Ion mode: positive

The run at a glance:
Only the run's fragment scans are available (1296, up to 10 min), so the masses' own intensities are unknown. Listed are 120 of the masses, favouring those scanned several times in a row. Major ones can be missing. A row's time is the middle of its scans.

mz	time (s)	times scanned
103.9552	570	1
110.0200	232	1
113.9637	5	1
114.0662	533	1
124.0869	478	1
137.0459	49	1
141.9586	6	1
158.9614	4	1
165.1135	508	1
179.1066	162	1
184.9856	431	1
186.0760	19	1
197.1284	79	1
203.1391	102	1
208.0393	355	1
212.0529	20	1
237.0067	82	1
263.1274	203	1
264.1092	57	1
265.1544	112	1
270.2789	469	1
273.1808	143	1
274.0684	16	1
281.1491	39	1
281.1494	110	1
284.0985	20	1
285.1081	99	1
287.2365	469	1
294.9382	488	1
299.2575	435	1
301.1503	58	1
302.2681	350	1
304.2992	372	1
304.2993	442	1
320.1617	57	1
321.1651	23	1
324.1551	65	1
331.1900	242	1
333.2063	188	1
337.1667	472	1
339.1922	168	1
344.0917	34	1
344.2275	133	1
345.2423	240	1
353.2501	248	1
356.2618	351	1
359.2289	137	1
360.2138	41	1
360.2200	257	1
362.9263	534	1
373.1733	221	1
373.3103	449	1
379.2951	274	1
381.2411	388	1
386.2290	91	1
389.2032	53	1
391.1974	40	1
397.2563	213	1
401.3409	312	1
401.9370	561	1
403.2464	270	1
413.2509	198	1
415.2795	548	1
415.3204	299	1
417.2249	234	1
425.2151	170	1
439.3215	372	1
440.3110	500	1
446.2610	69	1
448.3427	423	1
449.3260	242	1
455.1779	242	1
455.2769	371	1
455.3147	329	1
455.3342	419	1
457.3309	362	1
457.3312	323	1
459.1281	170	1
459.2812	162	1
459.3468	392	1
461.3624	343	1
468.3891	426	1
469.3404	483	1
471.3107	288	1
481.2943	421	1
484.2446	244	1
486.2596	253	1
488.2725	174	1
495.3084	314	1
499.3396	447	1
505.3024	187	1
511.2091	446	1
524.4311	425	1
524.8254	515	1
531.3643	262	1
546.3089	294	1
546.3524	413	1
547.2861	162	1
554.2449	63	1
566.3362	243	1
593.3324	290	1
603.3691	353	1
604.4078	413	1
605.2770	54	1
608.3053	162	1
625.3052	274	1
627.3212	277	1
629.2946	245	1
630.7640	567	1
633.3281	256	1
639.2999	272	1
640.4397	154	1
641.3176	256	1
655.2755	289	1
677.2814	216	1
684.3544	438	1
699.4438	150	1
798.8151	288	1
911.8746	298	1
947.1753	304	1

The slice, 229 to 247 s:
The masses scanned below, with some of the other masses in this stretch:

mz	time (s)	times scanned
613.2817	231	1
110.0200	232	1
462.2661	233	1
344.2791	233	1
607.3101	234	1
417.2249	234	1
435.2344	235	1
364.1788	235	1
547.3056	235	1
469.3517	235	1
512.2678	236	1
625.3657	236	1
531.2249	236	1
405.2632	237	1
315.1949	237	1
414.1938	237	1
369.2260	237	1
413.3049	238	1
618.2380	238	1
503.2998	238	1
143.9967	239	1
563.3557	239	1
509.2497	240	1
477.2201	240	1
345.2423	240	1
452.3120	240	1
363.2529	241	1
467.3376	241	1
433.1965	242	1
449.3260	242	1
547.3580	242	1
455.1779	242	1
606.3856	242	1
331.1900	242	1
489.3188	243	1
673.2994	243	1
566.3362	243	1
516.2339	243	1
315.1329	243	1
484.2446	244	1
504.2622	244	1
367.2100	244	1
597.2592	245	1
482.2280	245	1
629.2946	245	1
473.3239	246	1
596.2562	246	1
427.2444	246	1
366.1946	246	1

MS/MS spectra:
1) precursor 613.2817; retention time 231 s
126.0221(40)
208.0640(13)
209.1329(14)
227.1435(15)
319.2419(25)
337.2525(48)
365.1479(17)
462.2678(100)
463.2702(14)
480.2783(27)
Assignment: Ion formula C26H49N2O10S2+; adduct and structure open.

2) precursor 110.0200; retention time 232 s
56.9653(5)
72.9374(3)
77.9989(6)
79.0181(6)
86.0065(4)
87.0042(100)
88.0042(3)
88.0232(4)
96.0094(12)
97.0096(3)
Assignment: Reads as inorganic or metal-containing ion. This scan alone may not settle the call. Confidence 0.90.

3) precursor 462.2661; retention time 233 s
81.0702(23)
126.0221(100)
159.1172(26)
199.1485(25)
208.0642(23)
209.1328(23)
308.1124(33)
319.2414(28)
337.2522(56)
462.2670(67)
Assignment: Ion formula probably C26H40NO4S+. Possibly formed in the source. Confidence 0.64.
Peaks: m/z 462.2670 C26H40NO4S+ (precursor) | m/z 337.2522 C24H33O+ | m/z 319.2414 C24H31+ | m/z 209.1328 C16H17+ | m/z 208.0642 C7H14NO4S+ | m/z 199.1485 C15H19+ | m/z 159.1172 C12H15+ | m/z 126.0221 C2H8NO3S+ | m/z 81.0702 C6H9+

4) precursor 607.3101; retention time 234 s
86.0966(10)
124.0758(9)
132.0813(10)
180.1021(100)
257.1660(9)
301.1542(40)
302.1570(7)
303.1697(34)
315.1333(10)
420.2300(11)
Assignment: Ion formula probably C33H43N4O7+. Confidence 0.72.
Peaks: m/z 315.1333 C17H19N2O4+ | m/z 303.1697 C17H23N2O3+ | m/z 301.1542 C17H21N2O3+ | m/z 257.1660 C16H21N2O+ | m/z 180.1021 C10H14NO2+ | m/z 132.0813 C9H10N+ | m/z 124.0758 C7H10NO+ | m/z 86.0966 C5H12N+

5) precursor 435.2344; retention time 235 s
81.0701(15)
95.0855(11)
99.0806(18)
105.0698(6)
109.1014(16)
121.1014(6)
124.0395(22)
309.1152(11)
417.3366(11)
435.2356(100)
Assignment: Small ions: 124.0395 C6H6NO2+, 121.1014 C9H13+, 109.1014 C8H13+, 105.0698 C8H9+, 99.0806 C6H11O+, 95.0855 C7H11+, 81.0701 C6H9+.

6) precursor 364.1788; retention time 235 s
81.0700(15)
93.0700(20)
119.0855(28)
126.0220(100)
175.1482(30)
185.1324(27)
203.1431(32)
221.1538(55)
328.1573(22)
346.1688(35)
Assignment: A weak lead: FA 14:2;O2 amide of taurine, C16H29NO6S, [M+H]+. Confidence 0.67.
Peaks: m/z 346.1688 C16H28NO5S+ | m/z 328.1573 C16H26NO4S+ | m/z 221.1538 C14H21O2+ | m/z 203.1431 C14H19O+ | m/z 185.1324 C14H17+ | m/z 175.1482 C13H19+ | m/z 126.0220 C2H8NO3S+ | m/z 119.0855 C9H11+ | m/z 93.0700 C7H9+ | m/z 81.0700 C6H9+

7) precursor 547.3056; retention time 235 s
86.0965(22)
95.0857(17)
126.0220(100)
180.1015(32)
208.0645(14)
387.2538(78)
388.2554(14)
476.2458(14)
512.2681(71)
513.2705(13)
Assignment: Likely formula C26H43NO8S ([M+NH4]+, ion C26H47N2O8S+). Confidence 0.80.
Peaks: m/z 512.2681 C26H42NO7S+ | m/z 476.2458 C26H38NO5S+ | m/z 387.2538 C24H35O4+ | m/z 208.0645 C7H14NO4S+ | m/z 180.1015 C10H14NO2+ | m/z 126.0220 C2H8NO3S+ | m/z 95.0857 C7H11+ | m/z 86.0965 C5H12N+

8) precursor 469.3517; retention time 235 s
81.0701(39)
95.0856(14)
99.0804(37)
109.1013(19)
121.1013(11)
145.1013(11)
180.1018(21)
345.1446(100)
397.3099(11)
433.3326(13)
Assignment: Small ions: 145.1013 C11H13+, 121.1013 C9H13+, 109.1013 C8H13+, 99.0804 C6H11O+, 95.0856 C7H11+, 81.0701 C6H9+.

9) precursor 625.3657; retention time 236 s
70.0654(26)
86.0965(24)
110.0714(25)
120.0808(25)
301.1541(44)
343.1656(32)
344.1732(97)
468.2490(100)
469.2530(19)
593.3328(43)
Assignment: Small ions: 120.0808 C8H10N+, 110.0714 C5H8N3+, 86.0965 C5H12N+, 70.0654 C4H8N+. Commonly read as 120.0808 (phenylalanine immonium), 110.0714 (histidine immonium), 86.0965 (leucine or isoleucine immonium), though other structures fit.

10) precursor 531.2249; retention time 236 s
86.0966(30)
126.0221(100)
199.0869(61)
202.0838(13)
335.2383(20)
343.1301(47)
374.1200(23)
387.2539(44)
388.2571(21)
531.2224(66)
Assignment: Small ions: 86.0966 C5H12N+. Commonly read as 86.0966 (leucine or isoleucine immonium), though other structures fit.

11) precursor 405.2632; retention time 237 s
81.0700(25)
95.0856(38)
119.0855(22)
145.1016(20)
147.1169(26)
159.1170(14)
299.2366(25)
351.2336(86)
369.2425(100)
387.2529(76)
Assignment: Neutral losses: H2O to 387.2529, 2 H2O to 369.2425. Small ions: 159.1170 C12H15+, 147.1169 C11H15+, 145.1016 C11H13+, 119.0855 C9H11+, 95.0856 C7H11+, 81.0700 C6H9+.

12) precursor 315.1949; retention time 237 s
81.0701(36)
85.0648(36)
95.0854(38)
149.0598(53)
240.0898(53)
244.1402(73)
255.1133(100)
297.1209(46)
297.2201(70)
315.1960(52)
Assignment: Ion formula C20H27O3+; adduct and structure open. Confidence 0.91.
Peaks: m/z 315.1960 C20H27O3+ (precursor) | m/z 149.0598 C9H9O2+ | m/z 95.0854 C7H11+ | m/z 85.0648 C5H9O+ | m/z 81.0701 C6H9+
Structure candidates for C20H26O3 [M+H]+, most likely first: Momilactone A, C=CC1(C)CCC2C(=CC3OC(=O)C4(C)C(=O)CCC2(C)C34)C1: 22% | other: 78%

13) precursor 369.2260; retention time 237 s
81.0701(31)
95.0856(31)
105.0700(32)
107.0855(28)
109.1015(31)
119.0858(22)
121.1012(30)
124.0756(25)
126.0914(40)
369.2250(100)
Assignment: Small ions: 126.0914 C7H12NO+, 124.0756 C7H10NO+, 121.1012 C9H13+, 119.0858 C9H11+, 109.1015 C8H13+, 107.0855 C8H11+, 105.0700 C8H9+, 95.0856 C7H11+, 81.0701 C6H9+.

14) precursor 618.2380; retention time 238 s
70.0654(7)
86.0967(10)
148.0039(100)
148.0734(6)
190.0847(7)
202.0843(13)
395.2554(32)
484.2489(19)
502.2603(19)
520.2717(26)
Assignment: Tentatively 3-Sulfocholyltaurine, CC(CCC(=O)NCCS(=O)(=O)O)C1CCC2C3C(O)CC4CC(OS(=O)(=O)O)CCC4(C)C3CC(O)C12C or a related isomer (C26H45NO10S2, [M+Na]+). Confidence 0.51. Class: Steroids and steroid derivatives.
Peaks: m/z 520.2717 C26H43NNaO6S+ | m/z 202.0843 C10H13NNaO2+ | m/z 148.0734 C7H11NNaO+ | m/z 86.0967 C5H12N+ | m/z 70.0654 C4H8N+
Structure candidates for C26H45NO10S2 [M+Na]+, most likely first: 3-Sulfocholyltaurine, CC(CCC(=O)NCCS(=O)(=O)O)C1CCC2C3C(O)CC4CC(OS(=O)(=O)O)CCC4(C)C3CC(O)C12C: 14% | CC(CCC(=O)NCCS(=O)(=O)O)C1CCC2C3C(OS(=O)(=O)O)CC4CC(O)CCC4(C)C3CC(O)C12C: 9% | CC(CCC(=O)NCCS(=O)(=O)O)C1CCC2C3C(OS(=O)(=O)O)C(O)C4CC(O)CCC4(C)C3CCC12C: 7% | other: 70%

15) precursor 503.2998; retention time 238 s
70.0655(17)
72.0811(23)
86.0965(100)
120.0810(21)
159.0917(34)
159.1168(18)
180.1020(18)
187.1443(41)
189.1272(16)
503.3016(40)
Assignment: Small ions: 159.1168 C12H15+, 159.0917 C10H11N2+, 120.0810 C8H10N+, 86.0965 C5H12N+, 72.0811 C4H10N+, 70.0655 C4H8N+. Commonly read as 159.0917 (tryptophan immonium), 120.0810 (phenylalanine immonium), 86.0965 (leucine or isoleucine immonium), though other structures fit.

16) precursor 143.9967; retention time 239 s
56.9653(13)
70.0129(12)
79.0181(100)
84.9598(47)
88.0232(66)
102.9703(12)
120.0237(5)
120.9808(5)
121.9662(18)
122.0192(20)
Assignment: Reads as inorganic or metal-containing ion. This scan alone may not settle the call. Confidence 0.78.

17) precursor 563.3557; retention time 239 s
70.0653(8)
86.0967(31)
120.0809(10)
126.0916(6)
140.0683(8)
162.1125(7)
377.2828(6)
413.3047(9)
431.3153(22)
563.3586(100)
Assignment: Neutral losses: C5H8O4 to 431.3153. Small ions: 162.1125 C7H16NO3+, 126.0916 C7H12NO+, 120.0809 C8H10N+, 86.0967 C5H12N+, 70.0653 C4H8N+. Commonly read as 120.0809 (phenylalanine immonium), 86.0967 (leucine or isoleucine immonium), 70.0653 (proline immonium), though other structures fit.

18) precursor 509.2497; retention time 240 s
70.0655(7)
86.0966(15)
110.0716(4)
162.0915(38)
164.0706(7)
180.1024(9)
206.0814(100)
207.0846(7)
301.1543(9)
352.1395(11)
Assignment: Small ions: 86.0966 C5H12N+, 70.0655 C4H8N+.

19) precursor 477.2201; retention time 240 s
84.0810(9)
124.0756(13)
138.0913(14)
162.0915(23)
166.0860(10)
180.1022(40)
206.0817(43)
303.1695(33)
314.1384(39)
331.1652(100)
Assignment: Small ions: 138.0913 C8H12NO+, 124.0756 C7H10NO+, 84.0810 C5H10N+.

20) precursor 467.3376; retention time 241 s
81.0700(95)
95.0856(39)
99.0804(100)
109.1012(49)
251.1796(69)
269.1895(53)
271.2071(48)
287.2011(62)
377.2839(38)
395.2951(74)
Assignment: Small ions: 109.1012 C8H13+, 99.0804 C6H11O+, 95.0856 C7H11+, 81.0700 C6H9+. Candidate ion formulas, none certain: C28H43N4O2+ 0.46.

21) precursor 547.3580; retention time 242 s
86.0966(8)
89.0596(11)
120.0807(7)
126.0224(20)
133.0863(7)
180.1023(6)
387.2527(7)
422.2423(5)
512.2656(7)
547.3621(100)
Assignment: Small ions: 133.0863 C6H13O3+, 120.0807 C8H10N+, 89.0596 C4H9O2+, 86.0966 C5H12N+. Commonly read as 133.0863 (polyethylene glycol unit), 120.0807 (phenylalanine immonium), 89.0596 (polyethylene glycol unit), though other structures fit.

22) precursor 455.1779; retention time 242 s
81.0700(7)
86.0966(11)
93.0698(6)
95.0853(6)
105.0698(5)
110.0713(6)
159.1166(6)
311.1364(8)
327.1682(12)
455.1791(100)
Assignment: Ion formula probably C22H28N2NaO7+. This ion alone may not settle the call. Confidence 0.89.
Peaks: m/z 455.1791 C22H28N2NaO7+ (precursor) | m/z 327.1682 C17H24N2NaO3+ | m/z 311.1364 C16H20N2NaO3+ | m/z 159.1166 C12H15+ | m/z 105.0698 C8H9+ | m/z 95.0853 C7H11+ | m/z 93.0698 C7H9+ | m/z 86.0966 C5H12N+ | m/z 81.0700 C6H9+

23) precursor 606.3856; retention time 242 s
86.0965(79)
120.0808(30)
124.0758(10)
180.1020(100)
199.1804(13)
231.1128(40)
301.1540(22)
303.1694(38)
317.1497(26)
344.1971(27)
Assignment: Likely formula C31H51N5O7 ([M+H]+, ion C31H52N5O7+). Confidence 0.90.
Peaks: m/z 344.1971 C19H26N3O3+ | m/z 317.1497 C17H21N2O4+ | m/z 301.1540 C17H21N2O3+ | m/z 231.1128 C13H15N2O2+ | m/z 199.1804 C11H23N2O+ | m/z 180.1020 C10H14NO2+ | m/z 124.0758 C7H10NO+ | m/z 120.0808 C8H10N+ | m/z 86.0965 C5H12N+

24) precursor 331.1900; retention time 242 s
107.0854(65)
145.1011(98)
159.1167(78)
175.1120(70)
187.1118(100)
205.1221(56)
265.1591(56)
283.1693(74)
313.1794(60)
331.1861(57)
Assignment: Neutral losses: H2O to 313.1794. Small ions: 159.1167 C12H15+, 145.1011 C11H13+, 107.0854 C8H11+.

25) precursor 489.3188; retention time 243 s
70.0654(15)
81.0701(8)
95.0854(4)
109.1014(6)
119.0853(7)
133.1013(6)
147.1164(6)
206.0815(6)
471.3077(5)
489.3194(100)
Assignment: Neutral losses: H2O to 471.3077. Small ions: 147.1164 C11H15+, 133.1013 C10H13+, 119.0853 C9H11+, 109.1014 C8H13+, 95.0854 C7H11+, 81.0701 C6H9+, 70.0654 C4H8N+. Commonly read as 70.0654 (proline immonium), though other structures fit. Candidate ion formulas, none certain: C24H45N2O8+ 0.17.

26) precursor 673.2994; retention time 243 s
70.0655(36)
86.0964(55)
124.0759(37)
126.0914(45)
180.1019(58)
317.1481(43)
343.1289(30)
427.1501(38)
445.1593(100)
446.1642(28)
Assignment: Small ions: 126.0914 C7H12NO+, 124.0759 C7H10NO+, 86.0964 C5H12N+, 70.0655 C4H8N+. Commonly read as 86.0964 (leucine or isoleucine immonium), 70.0655 (proline immonium), though other structures fit.

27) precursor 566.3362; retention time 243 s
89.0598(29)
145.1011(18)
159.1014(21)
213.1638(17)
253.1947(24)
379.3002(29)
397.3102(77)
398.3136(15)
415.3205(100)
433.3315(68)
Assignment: Ion formula probably C27H52NO9S+.

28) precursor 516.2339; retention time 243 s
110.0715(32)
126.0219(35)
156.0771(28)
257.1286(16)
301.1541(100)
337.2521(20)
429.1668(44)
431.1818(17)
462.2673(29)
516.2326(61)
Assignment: Small ions: 110.0715 C5H8N3+. Commonly read as 110.0715 (histidine immonium), though other structures fit. Candidate ion formulas, none certain: C26H34N3O8+ 0.27.

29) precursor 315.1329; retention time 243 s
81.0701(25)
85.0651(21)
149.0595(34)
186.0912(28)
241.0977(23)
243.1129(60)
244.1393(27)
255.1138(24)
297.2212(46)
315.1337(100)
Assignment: Likely formula C17H18N2O4 ([M+H]+, ion C17H19N2O4+). This scan alone may not settle the call. Confidence 0.70.
Peaks: m/z 315.1337 C17H19N2O4+ (precursor) | m/z 255.1138 C15H15N2O2+ | m/z 243.1129 C14H15N2O2+ | m/z 241.0977 C14H13N2O2+ | m/z 186.0912 C12H12NO+ | m/z 149.0595 C9H9O2+ | m/z 85.0651 C5H9O+ | m/z 81.0701 C6H9+

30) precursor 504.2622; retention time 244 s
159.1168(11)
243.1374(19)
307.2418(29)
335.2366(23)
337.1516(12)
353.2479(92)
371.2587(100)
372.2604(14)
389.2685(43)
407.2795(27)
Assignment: Likely formula C24H38O8S ([M+NH4]+, ion C24H42NO8S+).

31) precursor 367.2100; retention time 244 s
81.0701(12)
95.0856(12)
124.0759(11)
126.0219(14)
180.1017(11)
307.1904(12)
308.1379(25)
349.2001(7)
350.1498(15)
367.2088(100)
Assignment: Neutral losses: H2O to 349.2001, C3H9N to 308.1379. Small ions: 124.0759 C7H10NO+, 95.0856 C7H11+, 81.0701 C6H9+.

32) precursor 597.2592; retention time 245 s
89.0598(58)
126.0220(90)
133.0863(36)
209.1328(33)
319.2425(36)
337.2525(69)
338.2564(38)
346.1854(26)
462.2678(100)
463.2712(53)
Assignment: Ion formula C26H46NO10S2+; adduct and structure open. Confidence 0.95. Class: Steroids and steroid derivatives. The selected precursor is its M+1 isotope peak.

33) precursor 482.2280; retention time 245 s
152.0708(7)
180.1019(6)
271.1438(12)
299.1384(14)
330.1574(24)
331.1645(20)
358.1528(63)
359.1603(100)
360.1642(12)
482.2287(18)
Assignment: Likely formula C26H31N3O6 ([M+H]+, ion C26H32N3O6+). Confidence 0.79. Class: Tetrapyrroles and derivatives.
Peaks: m/z 482.2287 C26H32N3O6+ (precursor) | m/z 359.1603 C19H23N2O5+ | m/z 358.1528 C19H22N2O5+• | m/z 331.1645 C18H23N2O4+ | m/z 330.1574 C18H22N2O4+• | m/z 299.1384 C17H19N2O3+ | m/z 271.1438 C16H19N2O2+ | m/z 180.1019 C10H14NO2+ | m/z 152.0708 C8H10NO2+

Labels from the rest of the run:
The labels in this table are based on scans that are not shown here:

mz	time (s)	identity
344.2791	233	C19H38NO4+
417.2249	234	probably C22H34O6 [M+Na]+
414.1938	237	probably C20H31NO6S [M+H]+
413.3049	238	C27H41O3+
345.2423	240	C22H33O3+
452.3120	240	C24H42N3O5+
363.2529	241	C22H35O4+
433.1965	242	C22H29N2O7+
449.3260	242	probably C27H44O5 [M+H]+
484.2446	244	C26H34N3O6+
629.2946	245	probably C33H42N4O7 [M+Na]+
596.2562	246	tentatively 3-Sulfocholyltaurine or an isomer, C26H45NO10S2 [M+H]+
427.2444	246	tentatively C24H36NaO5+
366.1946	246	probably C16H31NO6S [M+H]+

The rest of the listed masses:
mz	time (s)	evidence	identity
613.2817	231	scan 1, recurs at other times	probably C26H49N2O10S2+ (perhaps background, or a peak's tail)
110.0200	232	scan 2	probably an inorganic or metal-containing ion
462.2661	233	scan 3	tentatively C26H40NO4S+
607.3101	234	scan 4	tentatively C33H43N4O7+
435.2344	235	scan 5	unknown
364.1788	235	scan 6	tentatively FA 14:2;O2 amide of taurine, C16H29NO6S [M+H]+
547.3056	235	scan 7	probably C26H43NO8S [M+NH4]+
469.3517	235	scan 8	unknown
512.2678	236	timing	probably [M+H-H2O]+ of the molecule that gives 547.3056 (C26H43NO8S)
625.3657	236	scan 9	unknown
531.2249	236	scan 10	unknown
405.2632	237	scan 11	unknown
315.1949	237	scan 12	C20H27O3+
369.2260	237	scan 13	unknown
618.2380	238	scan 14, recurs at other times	tentatively 3-Sulfocholyltaurine or an isomer, C26H45NO10S2 [M+Na]+ (perhaps background, or a peak's tail)
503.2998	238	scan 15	unknown
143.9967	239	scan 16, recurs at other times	probably an inorganic or metal-containing ion (perhaps background, or a peak's tail)
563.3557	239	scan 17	unknown
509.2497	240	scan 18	unknown
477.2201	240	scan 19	unknown
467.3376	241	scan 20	unknown
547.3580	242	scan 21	unknown
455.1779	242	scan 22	tentatively C22H28N2NaO7+
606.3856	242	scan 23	probably C31H51N5O7 [M+H]+
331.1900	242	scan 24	unknown
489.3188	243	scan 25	unknown
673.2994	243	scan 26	unknown
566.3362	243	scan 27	tentatively C27H52NO9S+
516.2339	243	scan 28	unknown
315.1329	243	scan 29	probably C17H18N2O4 [M+H]+
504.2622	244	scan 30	probably C24H38O8S [M+NH4]+
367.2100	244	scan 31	unknown
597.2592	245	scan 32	perhaps an isotope peak of C26H46NO10S2+
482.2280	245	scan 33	probably C26H31N3O6 [M+H]+
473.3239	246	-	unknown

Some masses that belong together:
- At 235 s, 2 masses probably come from one molecule, C26H43NO8S: 547.3056 [M+NH4]+ and 512.2678 [M+H-H2O]+.